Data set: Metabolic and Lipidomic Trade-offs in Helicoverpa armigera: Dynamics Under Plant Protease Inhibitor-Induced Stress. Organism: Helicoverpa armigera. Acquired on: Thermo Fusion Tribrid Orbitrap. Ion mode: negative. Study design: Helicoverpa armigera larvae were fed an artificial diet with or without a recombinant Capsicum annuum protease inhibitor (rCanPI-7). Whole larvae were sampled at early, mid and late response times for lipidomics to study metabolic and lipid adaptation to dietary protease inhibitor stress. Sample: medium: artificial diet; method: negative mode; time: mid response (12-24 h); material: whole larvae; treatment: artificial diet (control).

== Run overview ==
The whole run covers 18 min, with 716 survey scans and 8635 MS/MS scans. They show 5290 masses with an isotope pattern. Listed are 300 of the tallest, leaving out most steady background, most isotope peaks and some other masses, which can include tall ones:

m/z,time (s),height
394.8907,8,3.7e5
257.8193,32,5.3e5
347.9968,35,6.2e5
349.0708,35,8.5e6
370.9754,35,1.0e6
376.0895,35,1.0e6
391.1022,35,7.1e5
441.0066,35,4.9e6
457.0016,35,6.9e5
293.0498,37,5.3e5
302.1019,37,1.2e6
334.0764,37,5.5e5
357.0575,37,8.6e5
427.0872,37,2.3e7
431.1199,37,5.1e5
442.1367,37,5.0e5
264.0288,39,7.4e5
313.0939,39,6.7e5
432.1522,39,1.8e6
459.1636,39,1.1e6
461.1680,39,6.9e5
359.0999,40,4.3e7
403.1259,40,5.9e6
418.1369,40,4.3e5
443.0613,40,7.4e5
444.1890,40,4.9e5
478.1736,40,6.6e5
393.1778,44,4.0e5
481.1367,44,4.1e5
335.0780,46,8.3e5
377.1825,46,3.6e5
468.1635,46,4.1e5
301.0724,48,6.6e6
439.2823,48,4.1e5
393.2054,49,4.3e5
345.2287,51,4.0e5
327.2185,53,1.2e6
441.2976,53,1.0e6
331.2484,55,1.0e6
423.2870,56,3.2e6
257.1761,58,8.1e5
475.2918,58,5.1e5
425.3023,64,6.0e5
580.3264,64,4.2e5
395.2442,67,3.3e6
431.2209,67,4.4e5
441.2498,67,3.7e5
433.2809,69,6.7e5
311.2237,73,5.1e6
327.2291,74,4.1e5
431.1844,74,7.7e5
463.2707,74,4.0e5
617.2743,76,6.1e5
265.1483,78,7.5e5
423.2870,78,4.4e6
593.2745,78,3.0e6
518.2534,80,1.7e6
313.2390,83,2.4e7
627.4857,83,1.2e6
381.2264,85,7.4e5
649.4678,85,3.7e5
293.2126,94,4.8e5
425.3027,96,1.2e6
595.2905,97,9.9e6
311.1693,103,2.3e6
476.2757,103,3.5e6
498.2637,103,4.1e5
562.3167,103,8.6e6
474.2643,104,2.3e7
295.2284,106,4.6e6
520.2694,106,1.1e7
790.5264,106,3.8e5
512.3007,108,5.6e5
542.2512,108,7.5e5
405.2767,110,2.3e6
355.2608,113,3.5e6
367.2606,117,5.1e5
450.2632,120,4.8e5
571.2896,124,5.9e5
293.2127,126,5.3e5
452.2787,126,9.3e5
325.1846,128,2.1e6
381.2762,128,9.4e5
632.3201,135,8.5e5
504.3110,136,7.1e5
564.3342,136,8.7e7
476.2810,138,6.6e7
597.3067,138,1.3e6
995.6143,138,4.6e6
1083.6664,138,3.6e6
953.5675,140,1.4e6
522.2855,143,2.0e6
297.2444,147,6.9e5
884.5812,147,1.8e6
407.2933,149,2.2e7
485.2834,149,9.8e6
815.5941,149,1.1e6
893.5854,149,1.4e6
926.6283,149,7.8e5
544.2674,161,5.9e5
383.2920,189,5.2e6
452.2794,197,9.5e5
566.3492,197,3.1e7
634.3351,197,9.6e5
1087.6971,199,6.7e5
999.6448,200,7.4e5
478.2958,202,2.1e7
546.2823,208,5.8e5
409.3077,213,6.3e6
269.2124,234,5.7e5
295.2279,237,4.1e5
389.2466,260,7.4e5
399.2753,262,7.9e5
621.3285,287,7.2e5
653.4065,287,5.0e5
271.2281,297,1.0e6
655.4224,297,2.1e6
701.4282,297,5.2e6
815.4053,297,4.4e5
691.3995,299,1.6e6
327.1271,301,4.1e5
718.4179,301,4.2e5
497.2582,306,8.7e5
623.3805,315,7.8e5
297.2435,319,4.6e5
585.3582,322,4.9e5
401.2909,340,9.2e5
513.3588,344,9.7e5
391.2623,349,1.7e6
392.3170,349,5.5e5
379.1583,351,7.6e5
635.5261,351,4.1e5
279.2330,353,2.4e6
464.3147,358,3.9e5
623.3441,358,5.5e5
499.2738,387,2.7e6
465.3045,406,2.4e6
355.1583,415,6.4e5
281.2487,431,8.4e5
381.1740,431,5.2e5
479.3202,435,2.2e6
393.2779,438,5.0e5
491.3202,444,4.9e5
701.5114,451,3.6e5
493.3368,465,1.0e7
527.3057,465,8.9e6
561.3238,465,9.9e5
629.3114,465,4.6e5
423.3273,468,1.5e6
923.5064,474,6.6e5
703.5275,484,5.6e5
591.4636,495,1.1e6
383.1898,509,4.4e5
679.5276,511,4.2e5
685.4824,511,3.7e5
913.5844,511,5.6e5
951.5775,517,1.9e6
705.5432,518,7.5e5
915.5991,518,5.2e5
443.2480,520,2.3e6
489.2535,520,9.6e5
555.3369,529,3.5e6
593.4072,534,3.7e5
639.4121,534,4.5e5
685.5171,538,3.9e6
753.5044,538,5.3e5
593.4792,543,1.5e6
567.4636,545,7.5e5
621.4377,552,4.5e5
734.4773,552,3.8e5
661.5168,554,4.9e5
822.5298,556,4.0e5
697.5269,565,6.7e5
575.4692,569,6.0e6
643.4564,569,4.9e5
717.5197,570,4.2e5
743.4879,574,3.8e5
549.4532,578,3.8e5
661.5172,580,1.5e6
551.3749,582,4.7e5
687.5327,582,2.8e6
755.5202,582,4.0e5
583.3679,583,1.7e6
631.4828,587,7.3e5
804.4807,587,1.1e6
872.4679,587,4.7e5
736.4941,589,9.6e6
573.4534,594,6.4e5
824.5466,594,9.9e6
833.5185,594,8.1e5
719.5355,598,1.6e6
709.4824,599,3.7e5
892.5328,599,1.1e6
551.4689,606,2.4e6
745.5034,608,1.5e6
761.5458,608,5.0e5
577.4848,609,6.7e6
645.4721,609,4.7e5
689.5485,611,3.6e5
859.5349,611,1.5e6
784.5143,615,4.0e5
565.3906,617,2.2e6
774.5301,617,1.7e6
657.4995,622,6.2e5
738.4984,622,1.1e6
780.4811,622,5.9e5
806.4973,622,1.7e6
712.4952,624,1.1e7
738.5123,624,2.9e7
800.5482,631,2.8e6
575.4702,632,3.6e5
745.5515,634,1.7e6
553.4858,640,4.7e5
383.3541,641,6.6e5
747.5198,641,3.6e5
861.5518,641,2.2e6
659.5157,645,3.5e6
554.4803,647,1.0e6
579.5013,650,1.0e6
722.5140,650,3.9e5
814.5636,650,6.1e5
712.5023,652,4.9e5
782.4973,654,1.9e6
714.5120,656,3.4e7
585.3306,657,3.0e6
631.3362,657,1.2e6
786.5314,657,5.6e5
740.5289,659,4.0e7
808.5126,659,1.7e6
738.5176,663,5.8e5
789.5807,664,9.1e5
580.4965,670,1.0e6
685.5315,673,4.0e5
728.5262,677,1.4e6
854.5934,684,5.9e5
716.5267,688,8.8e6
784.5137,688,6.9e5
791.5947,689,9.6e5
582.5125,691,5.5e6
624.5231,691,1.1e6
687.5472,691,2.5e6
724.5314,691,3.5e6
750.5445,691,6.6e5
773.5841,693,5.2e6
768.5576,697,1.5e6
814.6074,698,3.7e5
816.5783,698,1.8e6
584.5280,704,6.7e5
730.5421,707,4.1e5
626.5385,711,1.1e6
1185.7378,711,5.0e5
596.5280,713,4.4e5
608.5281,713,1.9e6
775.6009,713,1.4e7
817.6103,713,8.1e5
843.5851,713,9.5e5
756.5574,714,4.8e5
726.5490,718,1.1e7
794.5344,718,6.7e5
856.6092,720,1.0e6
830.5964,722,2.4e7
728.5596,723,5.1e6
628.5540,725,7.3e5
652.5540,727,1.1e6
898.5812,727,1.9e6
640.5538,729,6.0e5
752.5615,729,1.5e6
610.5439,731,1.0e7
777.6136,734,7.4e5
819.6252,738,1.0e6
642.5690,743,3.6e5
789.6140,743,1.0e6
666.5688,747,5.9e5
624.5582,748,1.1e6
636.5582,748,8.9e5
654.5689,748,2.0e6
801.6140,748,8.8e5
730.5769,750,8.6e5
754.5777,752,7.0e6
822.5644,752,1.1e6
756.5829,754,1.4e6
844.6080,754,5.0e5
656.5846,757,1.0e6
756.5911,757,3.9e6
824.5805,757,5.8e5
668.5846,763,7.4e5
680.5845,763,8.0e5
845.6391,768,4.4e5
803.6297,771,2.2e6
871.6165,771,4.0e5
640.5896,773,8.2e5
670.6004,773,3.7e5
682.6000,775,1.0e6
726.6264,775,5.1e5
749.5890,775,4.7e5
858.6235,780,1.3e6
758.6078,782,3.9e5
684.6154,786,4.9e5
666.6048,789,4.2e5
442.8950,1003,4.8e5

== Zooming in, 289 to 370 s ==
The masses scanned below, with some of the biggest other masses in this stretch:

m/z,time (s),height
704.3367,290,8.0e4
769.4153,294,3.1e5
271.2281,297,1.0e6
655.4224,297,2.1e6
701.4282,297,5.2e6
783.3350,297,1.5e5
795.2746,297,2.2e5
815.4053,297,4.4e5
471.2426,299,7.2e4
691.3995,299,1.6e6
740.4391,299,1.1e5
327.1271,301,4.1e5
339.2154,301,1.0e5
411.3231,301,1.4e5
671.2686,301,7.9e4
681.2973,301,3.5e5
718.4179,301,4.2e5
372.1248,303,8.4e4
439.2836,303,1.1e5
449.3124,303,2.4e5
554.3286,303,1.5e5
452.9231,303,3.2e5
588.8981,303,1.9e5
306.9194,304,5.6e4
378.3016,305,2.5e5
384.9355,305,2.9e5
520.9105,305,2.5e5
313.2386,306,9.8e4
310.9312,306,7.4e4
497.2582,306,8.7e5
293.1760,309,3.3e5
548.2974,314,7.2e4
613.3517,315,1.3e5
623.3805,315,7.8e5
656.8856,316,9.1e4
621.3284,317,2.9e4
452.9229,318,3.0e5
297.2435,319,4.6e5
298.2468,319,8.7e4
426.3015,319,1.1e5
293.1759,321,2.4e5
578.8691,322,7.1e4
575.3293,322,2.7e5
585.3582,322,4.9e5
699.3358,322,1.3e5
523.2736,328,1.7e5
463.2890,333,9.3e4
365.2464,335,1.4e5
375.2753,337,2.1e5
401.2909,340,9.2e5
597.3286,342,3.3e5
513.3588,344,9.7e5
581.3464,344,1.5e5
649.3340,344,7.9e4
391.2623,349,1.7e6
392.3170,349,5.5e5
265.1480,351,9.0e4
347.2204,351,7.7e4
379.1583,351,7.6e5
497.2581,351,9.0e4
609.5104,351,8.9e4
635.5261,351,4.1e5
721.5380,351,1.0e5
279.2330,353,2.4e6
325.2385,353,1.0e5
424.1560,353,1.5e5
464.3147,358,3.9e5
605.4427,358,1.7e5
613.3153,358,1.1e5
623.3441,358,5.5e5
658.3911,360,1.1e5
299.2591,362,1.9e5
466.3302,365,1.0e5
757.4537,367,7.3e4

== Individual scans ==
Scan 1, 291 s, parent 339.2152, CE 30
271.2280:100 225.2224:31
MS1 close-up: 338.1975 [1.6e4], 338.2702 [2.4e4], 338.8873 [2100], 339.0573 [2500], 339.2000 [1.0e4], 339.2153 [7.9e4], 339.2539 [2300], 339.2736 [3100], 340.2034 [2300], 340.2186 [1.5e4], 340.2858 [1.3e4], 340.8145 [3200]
Composition C17H32NaO5-; not identified further. This ion alone may not settle the call.
Peak assignments: 225.2224 C15H29O-; 271.2280 C16H31O3- loss of CHNaO2

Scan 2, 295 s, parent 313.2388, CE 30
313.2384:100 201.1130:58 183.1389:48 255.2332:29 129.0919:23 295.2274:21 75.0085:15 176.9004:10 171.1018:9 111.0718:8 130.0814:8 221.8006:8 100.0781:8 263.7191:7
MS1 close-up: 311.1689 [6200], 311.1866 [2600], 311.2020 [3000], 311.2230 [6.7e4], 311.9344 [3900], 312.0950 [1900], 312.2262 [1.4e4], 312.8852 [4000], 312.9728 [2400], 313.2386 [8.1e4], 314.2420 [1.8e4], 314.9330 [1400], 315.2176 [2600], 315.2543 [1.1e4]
Likely the lipid FA 18:1;O2 (C18H34O4, [M-H]-).
Peak assignments: 75.0085 C2H3O3-; 129.0919 C7H13O2-; 171.1018 C9H15O3-; 183.1389 C11H19O2-; 201.1130 C10H17O4-; 255.2332 C16H31O2- loss of C2H2O2; 295.2274 C18H31O3- loss of H2O; 313.2384 precursor

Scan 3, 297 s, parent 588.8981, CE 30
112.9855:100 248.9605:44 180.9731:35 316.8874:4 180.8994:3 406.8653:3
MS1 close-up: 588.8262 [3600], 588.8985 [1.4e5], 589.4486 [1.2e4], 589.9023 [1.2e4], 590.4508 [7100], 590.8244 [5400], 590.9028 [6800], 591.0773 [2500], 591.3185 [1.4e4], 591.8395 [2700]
Likely inorganic or metal-containing ion.

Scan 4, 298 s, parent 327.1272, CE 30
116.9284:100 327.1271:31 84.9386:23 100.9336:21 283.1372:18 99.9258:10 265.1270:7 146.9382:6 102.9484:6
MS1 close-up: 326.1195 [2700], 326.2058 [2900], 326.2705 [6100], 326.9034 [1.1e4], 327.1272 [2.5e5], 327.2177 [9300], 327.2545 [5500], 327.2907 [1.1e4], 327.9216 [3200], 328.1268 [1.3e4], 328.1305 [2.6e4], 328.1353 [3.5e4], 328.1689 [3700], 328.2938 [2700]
Reads as iron adduct ion (FeC15H27O4-).

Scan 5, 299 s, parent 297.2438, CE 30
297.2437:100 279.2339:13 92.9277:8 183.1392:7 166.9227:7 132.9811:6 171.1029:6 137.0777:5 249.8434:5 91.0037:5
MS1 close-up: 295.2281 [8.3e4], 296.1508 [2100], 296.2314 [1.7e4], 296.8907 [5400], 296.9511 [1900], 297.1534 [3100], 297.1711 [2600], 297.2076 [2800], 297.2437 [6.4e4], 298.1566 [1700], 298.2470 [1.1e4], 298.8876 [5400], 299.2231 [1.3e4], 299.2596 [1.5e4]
Composition C18H33O3-; not identified further.

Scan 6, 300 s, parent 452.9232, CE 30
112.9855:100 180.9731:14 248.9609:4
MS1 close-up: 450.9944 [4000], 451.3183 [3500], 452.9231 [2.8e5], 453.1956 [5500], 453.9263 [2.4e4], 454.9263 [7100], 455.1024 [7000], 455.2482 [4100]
Likely inorganic or metal-containing ion.

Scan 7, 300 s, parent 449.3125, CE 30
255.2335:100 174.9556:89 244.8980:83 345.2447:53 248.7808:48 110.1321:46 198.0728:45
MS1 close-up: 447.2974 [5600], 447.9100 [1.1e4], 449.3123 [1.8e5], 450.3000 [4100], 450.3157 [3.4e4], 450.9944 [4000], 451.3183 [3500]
Ion formula probably C23H45O8-. Some main peaks are unassigned, so the spectrum may be mixed.

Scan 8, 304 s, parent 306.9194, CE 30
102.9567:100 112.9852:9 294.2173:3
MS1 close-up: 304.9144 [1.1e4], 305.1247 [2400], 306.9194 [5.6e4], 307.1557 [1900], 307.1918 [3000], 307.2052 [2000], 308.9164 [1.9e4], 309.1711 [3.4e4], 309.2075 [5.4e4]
Likely inorganic or metal-containing ion.

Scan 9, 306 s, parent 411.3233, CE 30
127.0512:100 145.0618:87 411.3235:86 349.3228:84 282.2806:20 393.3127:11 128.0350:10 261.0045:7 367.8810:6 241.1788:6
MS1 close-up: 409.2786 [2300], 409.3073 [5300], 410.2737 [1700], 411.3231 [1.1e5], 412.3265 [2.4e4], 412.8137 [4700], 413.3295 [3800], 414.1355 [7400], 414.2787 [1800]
Likely N-Stearoyl glutamine, CCCCCCCCCCCCCCCCCC(=O)NC(CCC(N)=O)C(=O)O or a close isomer (C23H44N2O4, [M-H]-).
Peak assignments: 127.0512 C5H7N2O2-; 128.0350 C5H6NO3-; 145.0618 C5H9N2O3-; 282.2806 C18H36NO-; 349.3228 C22H41N2O- loss of CH2O3; 393.3127 C23H41N2O3- loss of H2O; 411.3235 precursor

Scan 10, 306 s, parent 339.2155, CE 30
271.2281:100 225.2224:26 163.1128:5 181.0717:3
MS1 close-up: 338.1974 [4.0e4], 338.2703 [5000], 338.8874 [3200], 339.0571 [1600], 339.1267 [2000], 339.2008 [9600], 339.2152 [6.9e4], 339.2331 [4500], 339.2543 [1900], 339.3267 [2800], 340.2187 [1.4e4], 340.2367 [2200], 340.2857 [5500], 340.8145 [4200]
Composition C17H32NaO5-; not identified further. This ion alone may not settle the call.
Peak assignments: 163.1128 C11H15O-; 225.2224 C15H29O-; 271.2281 C16H31O3- loss of CHNaO2

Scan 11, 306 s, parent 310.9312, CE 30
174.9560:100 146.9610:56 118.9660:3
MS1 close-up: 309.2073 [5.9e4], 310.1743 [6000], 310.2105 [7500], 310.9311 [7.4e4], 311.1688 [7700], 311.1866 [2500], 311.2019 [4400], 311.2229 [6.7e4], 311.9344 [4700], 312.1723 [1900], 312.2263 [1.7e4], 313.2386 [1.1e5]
Likely inorganic or metal-containing ion. The spectrum may be mixed.

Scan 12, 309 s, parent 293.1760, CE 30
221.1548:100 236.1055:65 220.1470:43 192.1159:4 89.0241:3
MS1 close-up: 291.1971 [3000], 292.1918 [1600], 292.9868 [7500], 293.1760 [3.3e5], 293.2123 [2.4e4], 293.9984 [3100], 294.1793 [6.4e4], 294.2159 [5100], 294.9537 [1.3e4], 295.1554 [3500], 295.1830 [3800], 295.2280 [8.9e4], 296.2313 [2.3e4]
Level 4: C17H25O4-.
Peak assignments: 220.1470 C14H20O2-•; 221.1548 C14H21O2- loss of C3H4O2; 236.1055 C13H16O4-•

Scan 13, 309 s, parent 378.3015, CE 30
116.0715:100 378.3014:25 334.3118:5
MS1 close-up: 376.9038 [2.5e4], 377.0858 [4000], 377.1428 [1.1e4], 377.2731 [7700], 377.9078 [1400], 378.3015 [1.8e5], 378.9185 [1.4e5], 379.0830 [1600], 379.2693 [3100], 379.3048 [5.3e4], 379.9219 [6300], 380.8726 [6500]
A weak lead: FA 18:2 amide of valine, C23H41NO3, [M-H]-.
Peak assignments: 116.0715 C5H10NO2-; 334.3118 C22H40NO- loss of CO2; 378.3014 precursor

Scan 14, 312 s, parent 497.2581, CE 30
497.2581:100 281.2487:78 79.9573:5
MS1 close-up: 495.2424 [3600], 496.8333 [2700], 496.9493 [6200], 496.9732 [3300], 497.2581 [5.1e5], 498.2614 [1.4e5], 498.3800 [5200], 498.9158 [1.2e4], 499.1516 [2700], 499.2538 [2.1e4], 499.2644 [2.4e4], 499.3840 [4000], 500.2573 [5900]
C26H41O7S-; most likely C26H42O7S as [M-H]-. No structure assigned.
Peak assignments: 281.2487 C18H33O2-; 497.2581 precursor

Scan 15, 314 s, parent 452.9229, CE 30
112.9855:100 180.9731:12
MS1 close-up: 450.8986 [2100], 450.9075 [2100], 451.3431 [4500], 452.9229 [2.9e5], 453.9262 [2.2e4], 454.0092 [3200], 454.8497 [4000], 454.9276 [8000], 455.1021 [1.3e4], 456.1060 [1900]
Likely inorganic or metal-containing ion.

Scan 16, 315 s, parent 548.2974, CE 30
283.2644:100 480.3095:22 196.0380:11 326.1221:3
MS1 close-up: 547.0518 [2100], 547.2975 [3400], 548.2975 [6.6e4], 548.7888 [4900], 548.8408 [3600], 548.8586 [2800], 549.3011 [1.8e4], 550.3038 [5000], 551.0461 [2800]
A weak lead: LPE 18:0, C23H48NO7P, [M-H+HCOONa]-. This ion alone may not settle the call.
Peak assignments: 283.2644 C18H35O2-

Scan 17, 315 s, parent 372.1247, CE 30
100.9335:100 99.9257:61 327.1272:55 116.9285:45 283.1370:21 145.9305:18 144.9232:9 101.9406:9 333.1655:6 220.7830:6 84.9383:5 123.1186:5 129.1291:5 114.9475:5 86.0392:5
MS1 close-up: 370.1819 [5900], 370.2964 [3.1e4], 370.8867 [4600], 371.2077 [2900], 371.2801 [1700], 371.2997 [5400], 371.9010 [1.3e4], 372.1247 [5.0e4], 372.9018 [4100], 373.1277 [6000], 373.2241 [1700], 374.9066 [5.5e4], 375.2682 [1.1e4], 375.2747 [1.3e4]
Not annotated.

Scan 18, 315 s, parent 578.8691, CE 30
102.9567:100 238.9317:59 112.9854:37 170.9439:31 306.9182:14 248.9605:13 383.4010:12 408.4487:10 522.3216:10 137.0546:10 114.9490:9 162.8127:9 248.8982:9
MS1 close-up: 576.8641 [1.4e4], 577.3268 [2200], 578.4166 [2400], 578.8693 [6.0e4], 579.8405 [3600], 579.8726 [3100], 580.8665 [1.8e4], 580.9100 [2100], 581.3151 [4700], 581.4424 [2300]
Likely inorganic or metal-containing ion.

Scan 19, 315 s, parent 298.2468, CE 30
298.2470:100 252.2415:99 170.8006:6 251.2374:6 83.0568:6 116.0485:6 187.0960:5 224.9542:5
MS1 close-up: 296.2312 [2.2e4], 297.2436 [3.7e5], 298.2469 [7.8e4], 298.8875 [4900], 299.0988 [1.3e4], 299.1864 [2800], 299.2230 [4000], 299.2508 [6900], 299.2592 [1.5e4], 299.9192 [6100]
Ion formula probably C18H33O3-. What was isolated is the M+1 isotope of that ion.

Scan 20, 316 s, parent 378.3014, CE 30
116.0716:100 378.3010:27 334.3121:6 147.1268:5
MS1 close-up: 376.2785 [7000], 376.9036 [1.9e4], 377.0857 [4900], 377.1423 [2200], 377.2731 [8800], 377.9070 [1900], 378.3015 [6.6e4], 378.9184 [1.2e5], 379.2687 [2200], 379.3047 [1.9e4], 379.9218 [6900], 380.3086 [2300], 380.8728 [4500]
A weak lead: FA 18:2 amide of valine, C23H41NO3, [M-H]-.
Peak assignments: 116.0716 C5H10NO2-; 334.3121 C22H40NO- loss of CO2; 378.3010 precursor

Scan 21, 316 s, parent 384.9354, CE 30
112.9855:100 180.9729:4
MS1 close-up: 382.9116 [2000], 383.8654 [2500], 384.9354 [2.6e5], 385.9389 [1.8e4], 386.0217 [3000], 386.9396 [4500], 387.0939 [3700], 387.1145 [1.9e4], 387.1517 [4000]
Reads as salt cluster ion (C6O6F9Na2-).

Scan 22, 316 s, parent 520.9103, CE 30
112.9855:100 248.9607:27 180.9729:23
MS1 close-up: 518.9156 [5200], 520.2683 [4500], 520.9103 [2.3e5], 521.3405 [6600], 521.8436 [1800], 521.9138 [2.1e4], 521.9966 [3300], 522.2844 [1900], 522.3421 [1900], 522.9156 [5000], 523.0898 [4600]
Likely inorganic or metal-containing ion.

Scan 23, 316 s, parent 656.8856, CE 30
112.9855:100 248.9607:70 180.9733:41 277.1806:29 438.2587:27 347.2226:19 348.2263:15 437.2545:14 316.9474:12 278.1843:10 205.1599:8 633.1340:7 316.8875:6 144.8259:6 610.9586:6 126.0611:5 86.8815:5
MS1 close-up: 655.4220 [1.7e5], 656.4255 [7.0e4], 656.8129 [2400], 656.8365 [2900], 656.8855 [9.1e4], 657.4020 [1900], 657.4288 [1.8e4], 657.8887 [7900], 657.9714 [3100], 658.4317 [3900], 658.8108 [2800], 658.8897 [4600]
Reads as salt cluster ion (C10H10O20Na9-). The spectrum may be mixed.

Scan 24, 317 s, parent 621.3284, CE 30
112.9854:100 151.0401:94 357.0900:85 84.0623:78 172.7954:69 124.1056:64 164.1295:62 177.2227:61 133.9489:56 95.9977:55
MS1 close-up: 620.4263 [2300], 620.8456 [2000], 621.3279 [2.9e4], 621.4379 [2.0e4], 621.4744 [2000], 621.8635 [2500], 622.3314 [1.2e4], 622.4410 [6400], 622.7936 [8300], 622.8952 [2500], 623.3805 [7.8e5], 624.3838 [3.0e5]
Ion formula probably C33H49O11-. A better scan would help confirm this. Some main peaks are unassigned, so the spectrum may be mixed.

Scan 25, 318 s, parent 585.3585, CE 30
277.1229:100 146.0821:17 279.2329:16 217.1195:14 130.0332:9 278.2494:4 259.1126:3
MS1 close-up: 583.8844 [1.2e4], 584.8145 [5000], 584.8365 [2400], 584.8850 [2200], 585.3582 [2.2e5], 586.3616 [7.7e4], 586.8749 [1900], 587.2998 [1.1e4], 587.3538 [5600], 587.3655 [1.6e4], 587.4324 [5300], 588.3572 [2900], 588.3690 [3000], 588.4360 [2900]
Ion formula probably C30H53N2O7S-.
Peak assignments: 130.0332 C5H8NOS-; 146.0821 C6H12NO3-; 217.1195 C9H17N2O4-; 279.2329 C18H31O2-

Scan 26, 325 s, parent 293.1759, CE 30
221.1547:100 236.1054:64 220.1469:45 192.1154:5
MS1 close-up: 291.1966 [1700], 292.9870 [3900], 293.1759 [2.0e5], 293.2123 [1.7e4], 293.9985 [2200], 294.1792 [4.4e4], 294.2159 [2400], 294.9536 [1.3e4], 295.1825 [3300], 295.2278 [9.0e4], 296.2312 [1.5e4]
Formula only (level 4): ion C17H25O4-; adduct uncertain.
Peak assignments: 220.1469 C14H20O2-•; 221.1547 C14H21O2- loss of C3H4O2; 236.1054 C13H16O4-•

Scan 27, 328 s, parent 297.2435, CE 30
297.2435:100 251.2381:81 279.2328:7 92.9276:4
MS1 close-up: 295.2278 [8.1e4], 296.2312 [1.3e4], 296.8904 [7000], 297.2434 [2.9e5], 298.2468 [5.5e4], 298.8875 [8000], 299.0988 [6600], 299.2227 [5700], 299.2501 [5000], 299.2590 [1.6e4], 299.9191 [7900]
Composition C18H33O3-; not identified further. May be an in-source fragment.
Peak assignments: 251.2381 C17H31O- loss of CH2O2; 279.2328 C18H31O2- loss of H2O; 297.2435 precursor

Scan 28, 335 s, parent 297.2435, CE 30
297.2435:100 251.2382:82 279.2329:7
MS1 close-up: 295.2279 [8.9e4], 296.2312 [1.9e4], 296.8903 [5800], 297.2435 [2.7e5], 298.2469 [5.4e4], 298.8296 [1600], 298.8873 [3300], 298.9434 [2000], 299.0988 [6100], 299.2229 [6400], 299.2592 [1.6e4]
Composition C18H33O3-; not identified further.
Peak assignments: 251.2382 C17H31O- loss of CH2O2; 279.2329 C18H31O2- loss of H2O; 297.2435 precursor

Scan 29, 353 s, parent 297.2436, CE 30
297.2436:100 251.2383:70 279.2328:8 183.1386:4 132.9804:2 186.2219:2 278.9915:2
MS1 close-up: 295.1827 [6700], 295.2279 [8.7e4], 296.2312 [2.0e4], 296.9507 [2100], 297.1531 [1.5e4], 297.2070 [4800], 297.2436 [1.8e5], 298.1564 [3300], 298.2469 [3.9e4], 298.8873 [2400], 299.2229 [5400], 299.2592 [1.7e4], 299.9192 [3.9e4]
Composition C18H33O3-; not identified further.
Peak assignments: 183.1386 C11H19O2-; 251.2383 C17H31O- loss of CH2O2; 279.2328 C18H31O2- loss of H2O; 297.2436 precursor

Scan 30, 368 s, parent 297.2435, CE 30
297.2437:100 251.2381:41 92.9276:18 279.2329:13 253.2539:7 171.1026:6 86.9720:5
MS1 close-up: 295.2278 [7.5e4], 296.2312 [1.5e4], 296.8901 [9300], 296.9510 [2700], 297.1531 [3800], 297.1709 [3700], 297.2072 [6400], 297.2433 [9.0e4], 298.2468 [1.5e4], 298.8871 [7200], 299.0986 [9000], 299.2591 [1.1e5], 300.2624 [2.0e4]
Composition C18H33O3-; not identified further. Class: Fatty Acyls.
Peak assignments: 171.1026 C9H15O3-; 251.2381 C17H31O- loss of CH2O2; 253.2539 C17H33O- loss of CO2; 279.2329 C18H31O2- loss of H2O; 297.2437 precursor

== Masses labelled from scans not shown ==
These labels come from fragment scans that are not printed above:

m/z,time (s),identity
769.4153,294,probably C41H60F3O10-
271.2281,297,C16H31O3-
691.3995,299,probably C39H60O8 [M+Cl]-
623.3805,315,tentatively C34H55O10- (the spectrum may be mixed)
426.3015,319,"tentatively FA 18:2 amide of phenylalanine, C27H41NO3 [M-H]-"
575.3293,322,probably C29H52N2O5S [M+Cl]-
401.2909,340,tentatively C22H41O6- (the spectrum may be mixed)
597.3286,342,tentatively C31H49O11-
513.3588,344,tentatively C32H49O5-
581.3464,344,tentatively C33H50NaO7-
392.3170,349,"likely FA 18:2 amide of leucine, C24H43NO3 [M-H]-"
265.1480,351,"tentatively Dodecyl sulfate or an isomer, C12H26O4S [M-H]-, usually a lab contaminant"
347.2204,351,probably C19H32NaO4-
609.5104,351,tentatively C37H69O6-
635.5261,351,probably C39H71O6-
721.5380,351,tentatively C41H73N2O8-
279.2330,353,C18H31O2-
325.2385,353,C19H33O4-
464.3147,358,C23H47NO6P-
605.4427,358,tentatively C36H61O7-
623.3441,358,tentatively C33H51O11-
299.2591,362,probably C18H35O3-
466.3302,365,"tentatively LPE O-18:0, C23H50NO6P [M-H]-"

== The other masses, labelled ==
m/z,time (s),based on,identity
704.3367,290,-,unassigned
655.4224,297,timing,probably [M-H]- of the molecule that gives 691.3995 (C39H60O8)
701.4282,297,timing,probably [M+HCOO]- of the molecule that gives 691.3995 (C39H60O8)
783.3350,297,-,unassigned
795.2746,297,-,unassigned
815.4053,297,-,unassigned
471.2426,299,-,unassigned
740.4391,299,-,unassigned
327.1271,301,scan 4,probably an iron adduct ion
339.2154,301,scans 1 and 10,probably C17H32NaO5-
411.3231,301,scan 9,"likely N-Stearoyl glutamine or an isomer, C23H44N2O4 [M-H]-"
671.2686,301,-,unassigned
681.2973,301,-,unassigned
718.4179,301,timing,probably [M+NO3]- of the molecule that gives 691.3995 (C39H60O8)
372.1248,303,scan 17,unassigned
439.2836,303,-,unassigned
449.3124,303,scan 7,tentatively C23H45O8- (the spectrum may be mixed)
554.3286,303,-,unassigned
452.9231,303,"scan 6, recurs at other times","probably an inorganic or metal-containing ion (perhaps background, or a peak's tail)"
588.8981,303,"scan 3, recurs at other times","probably an inorganic or metal-containing ion (perhaps background, or a peak's tail)"
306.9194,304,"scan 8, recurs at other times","probably an inorganic or metal-containing ion (perhaps background, or a peak's tail)"
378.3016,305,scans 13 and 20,"tentatively FA 18:2 amide of valine, C23H41NO3 [M-H]-"
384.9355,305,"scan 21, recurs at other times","probably a salt cluster ion (perhaps background, or a peak's tail)"
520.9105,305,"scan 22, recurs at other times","probably an inorganic or metal-containing ion (perhaps background, or a peak's tail)"
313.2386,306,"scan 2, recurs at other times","likely FA 18:1;O2, C18H34O4 [M-H]- (perhaps background, or a peak's tail)"
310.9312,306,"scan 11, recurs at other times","probably an inorganic or metal-containing ion (perhaps background, or a peak's tail)"
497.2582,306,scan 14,probably C26H42O7S [M-H]-
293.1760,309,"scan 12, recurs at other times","C17H25O4- (perhaps background, or a peak's tail)"
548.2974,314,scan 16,"tentatively LPE 18:0, C23H48NO7P [M-H+HCOONa]-"
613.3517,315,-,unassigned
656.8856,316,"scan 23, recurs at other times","probably a salt cluster ion (perhaps background, or a peak's tail)"
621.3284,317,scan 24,tentatively C33H49O11- (the spectrum may be mixed)
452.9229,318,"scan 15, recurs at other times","probably an inorganic or metal-containing ion (perhaps background, or a peak's tail)"
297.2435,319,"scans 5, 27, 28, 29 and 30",probably C18H33O3-
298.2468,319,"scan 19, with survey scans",probably an isotope peak of 297.2435
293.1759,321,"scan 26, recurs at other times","C17H25O4- (perhaps background, or a peak's tail)"
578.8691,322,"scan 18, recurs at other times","probably an inorganic or metal-containing ion (perhaps background, or a peak's tail)"
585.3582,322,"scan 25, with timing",probably [M+HCOO]- of the molecule that gives 575.3293 (C29H52N2O5S)
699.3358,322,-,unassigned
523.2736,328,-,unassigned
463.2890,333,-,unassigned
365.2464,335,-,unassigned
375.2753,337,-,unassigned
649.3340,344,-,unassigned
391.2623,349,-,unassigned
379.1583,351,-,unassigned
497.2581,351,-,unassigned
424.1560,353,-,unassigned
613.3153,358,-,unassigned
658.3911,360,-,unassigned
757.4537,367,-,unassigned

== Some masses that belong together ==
- At 299 s, 4 masses probably come from one molecule, C39H60O8: 691.3995 [M+Cl]-, 655.4224 [M-H]-, 701.4282 [M+HCOO]- and 718.4179 [M+NO3]-.
- At 322 s, 2 masses probably come from one molecule, C29H52N2O5S: 575.3293 [M+Cl]- and 585.3582 [M+HCOO]-.